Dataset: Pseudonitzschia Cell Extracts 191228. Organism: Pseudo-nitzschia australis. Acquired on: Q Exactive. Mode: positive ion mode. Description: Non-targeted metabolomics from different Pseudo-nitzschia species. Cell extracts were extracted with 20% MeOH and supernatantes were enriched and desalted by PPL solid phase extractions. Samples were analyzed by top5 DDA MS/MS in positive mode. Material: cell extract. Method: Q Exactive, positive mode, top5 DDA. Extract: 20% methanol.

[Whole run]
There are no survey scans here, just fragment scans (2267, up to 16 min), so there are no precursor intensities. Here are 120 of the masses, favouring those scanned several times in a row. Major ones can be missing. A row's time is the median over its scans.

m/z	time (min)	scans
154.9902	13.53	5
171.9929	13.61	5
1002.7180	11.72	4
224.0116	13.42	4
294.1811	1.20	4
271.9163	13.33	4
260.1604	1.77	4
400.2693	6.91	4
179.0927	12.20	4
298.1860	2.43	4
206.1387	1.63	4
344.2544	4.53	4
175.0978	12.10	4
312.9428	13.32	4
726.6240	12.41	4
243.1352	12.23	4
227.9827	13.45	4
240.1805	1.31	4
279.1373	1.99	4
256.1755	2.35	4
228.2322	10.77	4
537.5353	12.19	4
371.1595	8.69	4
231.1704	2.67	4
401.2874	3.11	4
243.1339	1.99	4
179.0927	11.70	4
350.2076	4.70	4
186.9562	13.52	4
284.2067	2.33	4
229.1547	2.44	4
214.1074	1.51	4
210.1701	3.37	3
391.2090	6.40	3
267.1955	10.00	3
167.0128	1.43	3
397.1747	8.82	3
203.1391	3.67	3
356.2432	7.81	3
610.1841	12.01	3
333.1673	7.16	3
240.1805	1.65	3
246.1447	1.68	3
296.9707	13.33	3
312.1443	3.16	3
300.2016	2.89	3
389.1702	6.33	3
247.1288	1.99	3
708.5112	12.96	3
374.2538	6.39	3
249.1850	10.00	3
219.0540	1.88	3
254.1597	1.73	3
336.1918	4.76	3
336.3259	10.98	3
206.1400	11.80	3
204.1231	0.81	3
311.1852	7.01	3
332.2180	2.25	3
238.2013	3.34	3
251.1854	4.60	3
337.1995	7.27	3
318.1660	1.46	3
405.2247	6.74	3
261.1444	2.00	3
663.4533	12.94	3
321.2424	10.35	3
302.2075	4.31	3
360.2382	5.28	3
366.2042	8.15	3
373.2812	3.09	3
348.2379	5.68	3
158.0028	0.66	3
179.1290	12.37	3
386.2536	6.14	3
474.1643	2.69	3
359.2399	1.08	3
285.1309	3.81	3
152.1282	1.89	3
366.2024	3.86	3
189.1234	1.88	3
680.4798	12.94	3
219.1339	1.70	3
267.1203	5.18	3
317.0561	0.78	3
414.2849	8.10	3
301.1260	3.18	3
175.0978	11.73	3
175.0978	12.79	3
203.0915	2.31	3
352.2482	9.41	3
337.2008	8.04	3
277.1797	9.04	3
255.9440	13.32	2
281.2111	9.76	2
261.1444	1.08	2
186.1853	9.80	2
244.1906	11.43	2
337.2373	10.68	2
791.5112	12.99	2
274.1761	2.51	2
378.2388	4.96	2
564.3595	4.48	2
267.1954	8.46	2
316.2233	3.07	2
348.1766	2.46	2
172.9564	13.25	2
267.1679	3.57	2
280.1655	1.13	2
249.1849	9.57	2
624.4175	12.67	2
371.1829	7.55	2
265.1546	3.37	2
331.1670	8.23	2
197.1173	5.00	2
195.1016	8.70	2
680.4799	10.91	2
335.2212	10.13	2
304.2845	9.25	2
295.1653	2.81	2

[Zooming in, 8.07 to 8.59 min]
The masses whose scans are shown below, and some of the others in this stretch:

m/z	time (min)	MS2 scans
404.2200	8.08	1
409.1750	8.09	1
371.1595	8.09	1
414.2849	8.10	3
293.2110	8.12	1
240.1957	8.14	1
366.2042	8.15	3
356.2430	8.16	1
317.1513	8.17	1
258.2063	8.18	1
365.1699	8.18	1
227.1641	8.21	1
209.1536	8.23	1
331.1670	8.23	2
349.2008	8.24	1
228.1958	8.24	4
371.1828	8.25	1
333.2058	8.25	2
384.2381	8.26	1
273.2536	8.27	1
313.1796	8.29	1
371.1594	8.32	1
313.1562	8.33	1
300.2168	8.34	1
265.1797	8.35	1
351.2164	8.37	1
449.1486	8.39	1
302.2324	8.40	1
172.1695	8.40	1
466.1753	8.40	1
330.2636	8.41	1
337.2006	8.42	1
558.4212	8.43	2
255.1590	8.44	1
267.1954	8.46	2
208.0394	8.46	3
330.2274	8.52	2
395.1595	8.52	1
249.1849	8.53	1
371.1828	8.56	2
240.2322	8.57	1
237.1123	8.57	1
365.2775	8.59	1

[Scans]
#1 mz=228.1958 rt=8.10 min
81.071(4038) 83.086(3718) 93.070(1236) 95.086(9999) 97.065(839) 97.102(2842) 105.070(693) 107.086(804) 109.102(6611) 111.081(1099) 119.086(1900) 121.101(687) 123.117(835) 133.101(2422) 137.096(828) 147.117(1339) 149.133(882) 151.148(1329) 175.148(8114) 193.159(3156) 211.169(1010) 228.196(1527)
Ion formula C13H26NO2+; adduct and structure open. Estimated probability 1.00. Likely class: Fatty Acyls.
Peak assignments:
  228.196 C13H26NO2+ precursor
  211.169 C13H23O2+
  193.159 C13H21O+
  175.148 C13H19+
  151.148 C11H19+
  149.133 C11H17+
  147.117 C11H15+
  133.101 C10H13+
  123.117 C9H15+
  121.101 C9H13+
  119.086 C9H11+
  111.081 C7H11O+
  109.102 C8H13+
  107.086 C8H11+
  105.070 C8H9+
  97.102 C7H13+
  97.065 C6H9O+
  95.086 C7H11+
  93.070 C7H9+
  83.086 C6H11+
  81.071 C6H9+

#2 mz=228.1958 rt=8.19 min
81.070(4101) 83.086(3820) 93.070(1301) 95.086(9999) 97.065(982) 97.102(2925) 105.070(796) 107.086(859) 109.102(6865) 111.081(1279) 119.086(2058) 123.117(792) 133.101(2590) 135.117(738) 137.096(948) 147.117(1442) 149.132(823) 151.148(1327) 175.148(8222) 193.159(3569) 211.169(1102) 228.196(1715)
Ion formula C13H26NO2+; adduct and structure open. Estimated probability 1.00. Likely class: Fatty Acyls.
Peak assignments:
  228.196 C13H26NO2+ precursor
  211.169 C13H23O2+
  193.159 C13H21O+
  175.148 C13H19+
  151.148 C11H19+
  149.132 C11H17+
  147.117 C11H15+
  135.117 C10H15+
  133.101 C10H13+
  123.117 C9H15+
  119.086 C9H11+
  111.081 C7H11O+
  109.102 C8H13+
  107.086 C8H11+
  105.070 C8H9+
  97.102 C7H13+
  97.065 C6H9O+
  95.086 C7H11+
  93.070 C7H9+
  83.086 C6H11+
  81.070 C6H9+

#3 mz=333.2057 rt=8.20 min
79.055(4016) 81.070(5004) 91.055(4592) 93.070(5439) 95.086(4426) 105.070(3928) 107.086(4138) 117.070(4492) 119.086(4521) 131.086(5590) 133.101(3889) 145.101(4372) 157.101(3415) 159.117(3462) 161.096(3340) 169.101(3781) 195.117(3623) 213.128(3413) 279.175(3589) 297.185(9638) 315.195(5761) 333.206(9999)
Ion formula C20H29O4+; adduct and structure open. Estimated probability 1.00.
Peak assignments:
  333.206 C20H29O4+ precursor
  315.195 C20H27O3+
  297.185 C20H25O2+
  279.175 C20H23O+
  213.128 C15H17O+
  169.101 C13H13+
  161.096 C11H13O+
  159.117 C12H15+
  157.101 C12H13+
  145.101 C11H13+
  133.101 C10H13+
  131.086 C10H11+
  119.086 C9H11+
  117.070 C9H9+
  107.086 C8H11+
  105.070 C8H9+
  95.086 C7H11+
  93.070 C7H9+
  91.055 C7H7+
  81.070 C6H9+
  79.055 C6H7+

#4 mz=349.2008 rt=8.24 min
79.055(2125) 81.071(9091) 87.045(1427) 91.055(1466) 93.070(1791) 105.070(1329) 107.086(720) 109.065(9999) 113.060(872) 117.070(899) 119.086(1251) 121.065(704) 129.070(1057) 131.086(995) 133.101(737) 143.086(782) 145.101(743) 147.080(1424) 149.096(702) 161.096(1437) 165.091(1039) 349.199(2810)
Ion formula C20H29O5+; adduct and structure open. Estimated probability 1.00.
Peak assignments:
  349.199 C20H29O5+ precursor
  165.091 C10H13O2+
  161.096 C11H13O+
  149.096 C10H13O+
  147.080 C10H11O+
  145.101 C11H13+
  143.086 C11H11+
  133.101 C10H13+
  131.086 C10H11+
  129.070 C10H9+
  121.065 C8H9O+
  119.086 C9H11+
  117.070 C9H9+
  113.060 C6H9O2+
  109.065 C7H9O+
  107.086 C8H11+
  105.070 C8H9+
  93.070 C7H9+
  91.055 C7H7+
  87.045 C4H7O2+
  81.071 C6H9+
  79.055 C6H7+

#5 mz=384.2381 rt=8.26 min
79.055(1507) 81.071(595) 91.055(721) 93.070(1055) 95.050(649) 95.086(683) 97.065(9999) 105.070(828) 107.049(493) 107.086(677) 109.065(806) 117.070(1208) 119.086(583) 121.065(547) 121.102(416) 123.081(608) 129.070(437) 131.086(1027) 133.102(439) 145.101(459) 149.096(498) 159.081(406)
Ion formula C20H34NO6+; adduct and structure open. Estimated probability 1.00.
Peak assignments:
  159.081 C11H11O+
  149.096 C10H13O+
  145.101 C11H13+
  133.102 C10H13+
  131.086 C10H11+
  129.070 C10H9+
  123.081 C8H11O+
  121.102 C9H13+
  121.065 C8H9O+
  119.086 C9H11+
  117.070 C9H9+
  109.065 C7H9O+
  107.086 C8H11+
  107.049 C7H7O+
  105.070 C8H9+
  97.065 C6H9O+
  95.086 C7H11+
  95.050 C6H7O+
  93.070 C7H9+
  91.055 C7H7+
  81.071 C6H9+
  79.055 C6H7+

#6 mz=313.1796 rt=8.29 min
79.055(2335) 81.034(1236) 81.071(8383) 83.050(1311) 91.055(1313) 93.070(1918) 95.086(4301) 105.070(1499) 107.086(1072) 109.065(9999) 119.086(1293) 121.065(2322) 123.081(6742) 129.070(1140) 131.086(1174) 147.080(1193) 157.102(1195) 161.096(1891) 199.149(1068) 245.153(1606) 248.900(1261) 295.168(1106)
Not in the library, but it fragments like norethindrone (C#CC1(O)CCC2C3CC=C4CC(=O)CCC4C3CCC21C) offset by +13.9793 = +O -H2. (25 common, 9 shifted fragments) That gives C20H24O3 ([M+H]+). The formula is firmer than the structure.
Peak assignments:
  245.153 C16H21O2+
  161.096 C11H13O+
  157.102 C12H13+
  147.080 C10H11O+
  131.086 C10H11+
  129.070 C10H9+
  123.081 C8H11O+
  121.065 C8H9O+
  119.086 C9H11+
  109.065 C7H9O+
  107.086 C8H11+
  105.070 C8H9+
  95.086 C7H11+
  93.070 C7H9+
  91.055 C7H7+
  83.050 C5H7O+
  81.071 C6H9+
  81.034 C5H5O+
  79.055 C6H7+

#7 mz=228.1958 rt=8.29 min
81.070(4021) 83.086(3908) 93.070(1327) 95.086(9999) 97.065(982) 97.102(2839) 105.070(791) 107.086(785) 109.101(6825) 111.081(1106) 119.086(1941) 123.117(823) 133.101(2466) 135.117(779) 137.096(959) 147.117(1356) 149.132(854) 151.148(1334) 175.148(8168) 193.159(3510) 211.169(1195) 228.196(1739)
Ion formula C13H26NO2+; adduct and structure open. Estimated probability 1.00. Likely class: Fatty Acyls.
Peak assignments:
  228.196 C13H26NO2+ precursor
  211.169 C13H23O2+
  193.159 C13H21O+
  175.148 C13H19+
  151.148 C11H19+
  149.132 C11H17+
  147.117 C11H15+
  135.117 C10H15+
  133.101 C10H13+
  123.117 C9H15+
  119.086 C9H11+
  111.081 C7H11O+
  109.101 C8H13+
  107.086 C8H11+
  105.070 C8H9+
  97.102 C7H13+
  97.065 C6H9O+
  95.086 C7H11+
  93.070 C7H9+
  83.086 C6H11+
  81.070 C6H9+

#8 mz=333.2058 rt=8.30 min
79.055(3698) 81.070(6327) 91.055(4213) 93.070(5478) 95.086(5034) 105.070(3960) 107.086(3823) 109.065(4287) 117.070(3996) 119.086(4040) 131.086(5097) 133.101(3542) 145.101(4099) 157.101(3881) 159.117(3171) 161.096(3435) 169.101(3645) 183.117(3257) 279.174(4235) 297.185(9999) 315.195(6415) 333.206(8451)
Ion formula C20H29O4+; adduct and structure open. Estimated probability 1.00.
Peak assignments:
  333.206 C20H29O4+ precursor
  297.185 C20H25O2+
  279.174 C20H23O+
  183.117 C14H15+
  169.101 C13H13+
  161.096 C11H13O+
  159.117 C12H15+
  157.101 C12H13+
  145.101 C11H13+
  133.101 C10H13+
  131.086 C10H11+
  119.086 C9H11+
  117.070 C9H9+
  109.065 C7H9O+
  107.086 C8H11+
  105.070 C8H9+
  95.086 C7H11+
  93.070 C7H9+
  91.055 C7H7+
  81.070 C6H9+
  79.055 C6H7+

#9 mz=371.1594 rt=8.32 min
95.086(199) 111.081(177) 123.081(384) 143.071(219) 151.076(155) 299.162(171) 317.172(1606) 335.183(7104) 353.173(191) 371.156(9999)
Mass differences fit HCl to 335.183. Low-mass fragments fit 123.081 C8H11O+. No confident formula. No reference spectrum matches.

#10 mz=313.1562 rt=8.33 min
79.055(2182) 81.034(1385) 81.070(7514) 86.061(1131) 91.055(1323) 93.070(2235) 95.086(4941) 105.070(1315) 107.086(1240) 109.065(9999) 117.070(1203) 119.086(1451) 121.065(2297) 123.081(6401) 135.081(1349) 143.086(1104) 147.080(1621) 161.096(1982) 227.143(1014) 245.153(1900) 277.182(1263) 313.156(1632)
Low-mass fragments fit 161.096 C11H13O+, 147.080 C10H11O+, 143.086 C11H11+, 135.081 C9H11O+, 123.081 C8H11O+, 121.065 C8H9O+, 119.086 C9H11+, 117.070 C9H9+, 109.065 C7H9O+, 107.086 C8H11+, 105.070 C8H9+, 95.086 C7H11+, 93.070 C7H9+, 91.055 C7H7+, 86.061 C4H8NO+, 81.070 C6H9+, 81.034 C5H5O+, 79.055 C6H7+. No confident formula. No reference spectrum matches.

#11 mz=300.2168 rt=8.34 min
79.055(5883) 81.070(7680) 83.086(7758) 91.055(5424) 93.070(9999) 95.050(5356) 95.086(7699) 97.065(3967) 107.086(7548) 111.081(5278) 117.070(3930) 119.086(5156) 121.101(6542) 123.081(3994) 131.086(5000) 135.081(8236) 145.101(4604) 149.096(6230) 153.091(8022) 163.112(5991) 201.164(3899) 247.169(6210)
Ion formula C16H30NO4+; adduct and structure open. Estimated probability 1.00.
Peak assignments:
  247.169 C16H23O2+
  201.164 C15H21+
  163.112 C11H15O+
  153.091 C9H13O2+
  149.096 C10H13O+
  145.101 C11H13+
  135.081 C9H11O+
  131.086 C10H11+
  123.081 C8H11O+
  121.101 C9H13+
  119.086 C9H11+
  117.070 C9H9+
  111.081 C7H11O+
  107.086 C8H11+
  97.065 C6H9O+
  95.086 C7H11+
  95.050 C6H7O+
  93.070 C7H9+
  91.055 C7H7+
  83.086 C6H11+
  81.070 C6H9+
  79.055 C6H7+

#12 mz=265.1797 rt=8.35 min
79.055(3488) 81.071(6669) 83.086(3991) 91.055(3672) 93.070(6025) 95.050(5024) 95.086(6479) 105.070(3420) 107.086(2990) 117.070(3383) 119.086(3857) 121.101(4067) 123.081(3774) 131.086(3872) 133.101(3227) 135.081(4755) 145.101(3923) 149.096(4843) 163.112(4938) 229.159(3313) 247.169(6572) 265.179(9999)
Ion formula C16H25O3+; adduct and structure open. Estimated probability 1.00.
Peak assignments:
  265.179 C16H25O3+ precursor
  247.169 C16H23O2+
  229.159 C16H21O+
  163.112 C11H15O+
  149.096 C10H13O+
  145.101 C11H13+
  135.081 C9H11O+
  133.101 C10H13+
  131.086 C10H11+
  123.081 C8H11O+
  121.101 C9H13+
  119.086 C9H11+
  117.070 C9H9+
  107.086 C8H11+
  105.070 C8H9+
  95.086 C7H11+
  95.050 C6H7O+
  93.070 C7H9+
  91.055 C7H7+
  83.086 C6H11+
  81.071 C6H9+
  79.055 C6H7+

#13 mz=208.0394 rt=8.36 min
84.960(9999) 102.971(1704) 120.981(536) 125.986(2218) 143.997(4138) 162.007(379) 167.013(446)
Reads as calcium adduct ion (CaC7H10N3O2+). Estimated probability 0.80.

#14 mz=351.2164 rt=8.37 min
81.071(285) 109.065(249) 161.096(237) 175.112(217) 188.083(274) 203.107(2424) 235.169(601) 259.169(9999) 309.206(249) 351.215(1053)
Ion formula C20H31O5+; adduct and structure open. Estimated probability 0.99.
Peak assignments:
  351.215 C20H31O5+ precursor
  259.169 C17H23O2+
  235.169 C15H23O2+
  203.107 C13H15O2+

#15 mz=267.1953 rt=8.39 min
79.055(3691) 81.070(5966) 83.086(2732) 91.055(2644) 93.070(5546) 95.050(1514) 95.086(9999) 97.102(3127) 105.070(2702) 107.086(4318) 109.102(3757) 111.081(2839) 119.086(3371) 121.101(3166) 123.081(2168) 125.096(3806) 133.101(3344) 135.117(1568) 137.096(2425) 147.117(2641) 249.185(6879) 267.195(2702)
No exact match. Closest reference: FA 18:2;O3 ([M+H-2H2O]+ 293.2111), shifted by -26.0157 (-C2H2). 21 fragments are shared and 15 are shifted. That gives C16H27O3+. Treat the relationship as a lead only.
Peak assignments:
  267.195 C16H27O3+ precursor
  249.185 C16H25O2+
  147.117 C11H15+
  137.096 C9H13O+
  135.117 C10H15+
  133.101 C10H13+
  125.096 C8H13O+
  123.081 C8H11O+
  121.101 C9H13+
  119.086 C9H11+
  111.081 C7H11O+
  109.102 C8H13+
  107.086 C8H11+
  105.070 C8H9+
  97.102 C7H13+
  95.086 C7H11+
  95.050 C6H7O+
  93.070 C7H9+
  91.055 C7H7+
  83.086 C6H11+
  81.070 C6H9+
  79.055 C6H7+

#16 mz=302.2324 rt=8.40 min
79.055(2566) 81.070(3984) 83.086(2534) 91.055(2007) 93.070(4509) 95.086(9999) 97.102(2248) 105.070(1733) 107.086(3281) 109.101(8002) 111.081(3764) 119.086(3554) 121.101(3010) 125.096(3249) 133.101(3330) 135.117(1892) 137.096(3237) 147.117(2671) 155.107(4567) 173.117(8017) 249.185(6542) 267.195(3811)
Ion formula C16H32NO4+; adduct and structure open. Estimated probability 0.99.
Peak assignments:
  267.195 C16H27O3+
  249.185 C16H25O2+
  173.117 C9H17O3+
  155.107 C9H15O2+
  147.117 C11H15+
  137.096 C9H13O+
  135.117 C10H15+
  133.101 C10H13+
  125.096 C8H13O+
  121.101 C9H13+
  119.086 C9H11+
  111.081 C7H11O+
  109.101 C8H13+
  107.086 C8H11+
  105.070 C8H9+
  97.102 C7H13+
  95.086 C7H11+
  93.070 C7H9+
  91.055 C7H7+
  83.086 C6H11+
  81.070 C6H9+
  79.055 C6H7+

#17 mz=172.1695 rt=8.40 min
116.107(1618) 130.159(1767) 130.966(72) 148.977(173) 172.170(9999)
C10H22NO+; most likely C10H21NO as [M+H]+. No structure assigned. Estimated probability 0.98.
Peak assignments:
  172.170 C10H22NO+ precursor
  130.159 C8H20N+
  116.107 C6H14NO+
Ranked candidates for C10H21NO [M+H]+:
  N,N-Dibutylacetamide, CCCCN(CCCC)C(C)=O: 0.17
  something else: 0.83

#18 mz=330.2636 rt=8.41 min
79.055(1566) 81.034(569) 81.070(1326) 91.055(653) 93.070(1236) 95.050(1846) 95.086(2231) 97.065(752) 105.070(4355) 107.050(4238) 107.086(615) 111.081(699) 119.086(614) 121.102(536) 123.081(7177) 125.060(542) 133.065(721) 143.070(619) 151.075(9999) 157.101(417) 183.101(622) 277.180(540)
Ion formula C18H36NO4+; adduct and structure open. Estimated probability 0.96.
Peak assignments:
  157.101 C12H13+
  151.075 C9H11O2+
  143.070 C7H11O3+
  133.065 C9H9O+
  125.060 C7H9O2+
  123.081 C8H11O+
  121.102 C9H13+
  119.086 C9H11+
  111.081 C7H11O+
  107.086 C8H11+
  107.050 C7H7O+
  105.070 C8H9+
  97.065 C6H9O+
  95.086 C7H11+
  95.050 C6H7O+
  93.070 C7H9+
  91.055 C7H7+
  81.070 C6H9+
  81.034 C5H5O+
  79.055 C6H7+

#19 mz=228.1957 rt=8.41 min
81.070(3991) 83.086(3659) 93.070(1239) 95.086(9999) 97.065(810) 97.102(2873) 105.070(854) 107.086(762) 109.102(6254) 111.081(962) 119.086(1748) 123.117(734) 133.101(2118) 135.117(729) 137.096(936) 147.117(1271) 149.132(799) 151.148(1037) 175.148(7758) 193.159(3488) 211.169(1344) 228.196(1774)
Ion formula C13H26NO2+; adduct and structure open. Estimated probability 1.00. Likely class: Fatty Acyls.
Peak assignments:
  228.196 C13H26NO2+ precursor
  211.169 C13H23O2+
  193.159 C13H21O+
  175.148 C13H19+
  151.148 C11H19+
  149.132 C11H17+
  147.117 C11H15+
  135.117 C10H15+
  133.101 C10H13+
  123.117 C9H15+
  119.086 C9H11+
  111.081 C7H11O+
  109.102 C8H13+
  107.086 C8H11+
  105.070 C8H9+
  97.102 C7H13+
  97.065 C6H9O+
  95.086 C7H11+
  93.070 C7H9+
  83.086 C6H11+
  81.070 C6H9+

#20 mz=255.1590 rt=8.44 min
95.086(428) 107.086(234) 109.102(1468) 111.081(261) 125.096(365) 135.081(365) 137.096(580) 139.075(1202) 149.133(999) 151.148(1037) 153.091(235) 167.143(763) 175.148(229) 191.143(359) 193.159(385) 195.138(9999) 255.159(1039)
Ion formula C14H23O4+; adduct and structure open. Estimated probability 0.99.
Peak assignments:
  255.159 C14H23O4+ precursor
  195.138 C12H19O2+
  167.143 C11H19O+
  151.148 C11H19+
  149.133 C11H17+
  139.075 C8H11O2+
  137.096 C9H13O+
  109.102 C8H13+
  95.086 C7H11+

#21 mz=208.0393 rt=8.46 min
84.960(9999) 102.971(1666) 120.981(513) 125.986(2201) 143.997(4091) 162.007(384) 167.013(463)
Reads as calcium adduct ion (CaC7H10N3O2+). Estimated probability 0.80.

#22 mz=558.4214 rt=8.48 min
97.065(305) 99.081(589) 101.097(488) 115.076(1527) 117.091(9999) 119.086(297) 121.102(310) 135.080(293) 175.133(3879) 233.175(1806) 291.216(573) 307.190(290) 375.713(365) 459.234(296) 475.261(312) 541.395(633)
[M+NH4]+ of C27H56O10; best candidate, uncertain: PPG (9), CC(O)COC(C)COC(C)COC(C)COC(C)COC(C)COC(C)COC(C)COC(C)CO. Estimated probability 0.67.
Peak assignments:
  541.395 C27H57O10+
  291.216 C15H31O5+
  233.175 C12H25O4+
  175.133 C9H19O3+
  117.091 C6H13O2+
  115.076 C6H11O2+
  101.097 C6H13O+
  99.081 C6H11O+
Ranked candidates for C27H56O10 [M+NH4]+:
  PPG (9), CC(O)COC(C)COC(C)COC(C)COC(C)COC(C)COC(C)COC(C)COC(C)CO: 0.67
  something else: 0.33

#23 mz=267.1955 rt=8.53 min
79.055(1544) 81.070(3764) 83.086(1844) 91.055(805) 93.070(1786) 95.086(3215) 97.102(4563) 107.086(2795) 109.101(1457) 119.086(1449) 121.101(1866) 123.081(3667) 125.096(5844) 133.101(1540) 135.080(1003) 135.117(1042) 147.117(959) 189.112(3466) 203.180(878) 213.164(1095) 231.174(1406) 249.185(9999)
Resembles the [M+H-2H2O]+ spectrum of FA 18:2;O3 (m/z 293.2111); the precursor differs by -C2H2. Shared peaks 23, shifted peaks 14. That gives C16H27O3+. The link is tentative.
Peak assignments:
  249.185 C16H25O2+
  231.174 C16H23O+
  213.164 C16H21+
  203.180 C15H23+
  147.117 C11H15+
  135.117 C10H15+
  135.080 C9H11O+
  133.101 C10H13+
  125.096 C8H13O+
  123.081 C8H11O+
  121.101 C9H13+
  119.086 C9H11+
  109.101 C8H13+
  107.086 C8H11+
  97.102 C7H13+
  95.086 C7H11+
  93.070 C7H9+
  91.055 C7H7+
  83.086 C6H11+
  81.070 C6H9+
  79.055 C6H7+

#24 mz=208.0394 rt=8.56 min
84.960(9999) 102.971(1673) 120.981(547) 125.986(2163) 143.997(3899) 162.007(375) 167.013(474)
Reads as calcium adduct ion (CaC7H10N3O2+). Estimated probability 0.80.

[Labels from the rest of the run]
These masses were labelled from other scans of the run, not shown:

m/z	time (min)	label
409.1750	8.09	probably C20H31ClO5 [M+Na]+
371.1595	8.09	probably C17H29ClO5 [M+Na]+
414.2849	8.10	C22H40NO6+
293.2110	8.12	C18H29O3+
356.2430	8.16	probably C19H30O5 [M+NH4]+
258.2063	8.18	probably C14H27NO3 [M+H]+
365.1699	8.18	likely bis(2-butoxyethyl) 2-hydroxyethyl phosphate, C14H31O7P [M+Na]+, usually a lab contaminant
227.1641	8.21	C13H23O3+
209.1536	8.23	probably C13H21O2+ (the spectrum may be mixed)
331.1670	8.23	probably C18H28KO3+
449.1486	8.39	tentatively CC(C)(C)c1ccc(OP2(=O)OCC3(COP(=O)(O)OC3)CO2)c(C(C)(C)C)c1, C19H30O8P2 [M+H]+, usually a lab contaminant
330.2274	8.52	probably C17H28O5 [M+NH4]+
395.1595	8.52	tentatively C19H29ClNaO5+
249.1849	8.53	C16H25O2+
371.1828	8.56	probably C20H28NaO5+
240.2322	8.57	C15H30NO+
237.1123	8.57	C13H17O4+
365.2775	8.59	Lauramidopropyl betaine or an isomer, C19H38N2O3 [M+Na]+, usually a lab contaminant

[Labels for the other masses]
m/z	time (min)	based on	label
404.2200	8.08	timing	probably [M+NH4]+ of the molecule that gives 409.1750 (C20H31ClO5)
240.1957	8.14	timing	probably [M+H-H2O]+ of the molecule that gives 258.2063 (C14H27NO3)
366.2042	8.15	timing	probably [M+NH4]+ of the molecule that gives 371.1595 (C17H29ClO5)
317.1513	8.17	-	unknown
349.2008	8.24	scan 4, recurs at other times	C20H29O5+ (perhaps background, or a peak's tail)
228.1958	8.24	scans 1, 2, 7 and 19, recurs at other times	C13H26NO2+ (perhaps background, or a peak's tail)
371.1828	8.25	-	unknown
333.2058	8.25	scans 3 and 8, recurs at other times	C20H29O4+ (perhaps background, or a peak's tail)
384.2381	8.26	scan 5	C20H34NO6+
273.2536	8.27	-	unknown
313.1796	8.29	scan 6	probably C20H24O3 [M+H]+
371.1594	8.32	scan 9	unknown
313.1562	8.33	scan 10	unknown
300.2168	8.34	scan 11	C16H30NO4+
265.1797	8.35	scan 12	C16H25O3+
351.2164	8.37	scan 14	C20H31O5+
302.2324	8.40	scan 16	C16H32NO4+
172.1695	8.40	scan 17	probably C10H21NO [M+H]+
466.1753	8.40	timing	probably [M+NH4]+ of the molecule that gives 449.1486 (C19H30O8P2), usually a lab contaminant
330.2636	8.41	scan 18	C18H36NO4+
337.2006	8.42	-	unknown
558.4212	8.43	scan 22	tentatively PPG (9), C27H56O10 [M+NH4]+, usually a lab contaminant
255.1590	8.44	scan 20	C14H23O4+
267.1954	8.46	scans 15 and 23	C16H27O3+
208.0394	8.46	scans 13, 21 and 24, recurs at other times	probably a calcium adduct ion (perhaps background, or a peak's tail)

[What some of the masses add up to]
- At 8.09 min, 2 masses probably come from one molecule, C20H31ClO5: 409.1750 [M+Na]+ and 404.2200 [M+NH4]+.
- At 8.09 min, 2 masses probably come from one molecule, C17H29ClO5: 371.1595 [M+Na]+ and 366.2042 [M+NH4]+.
- At 8.18 min, 2 masses probably come from one molecule, C14H27NO3: 258.2063 [M+H]+ and 240.1957 [M+H-H2O]+.
- At 8.39 min, 2 masses probably come from one molecule, tentatively CC(C)(C)c1ccc(OP2(=O)OCC3(COP(=O)(O)OC3)CO2)c(C(C)(C)C)c1 (C19H30O8P2), usually a lab contaminant: 449.1486 [M+H]+ and 466.1753 [M+NH4]+.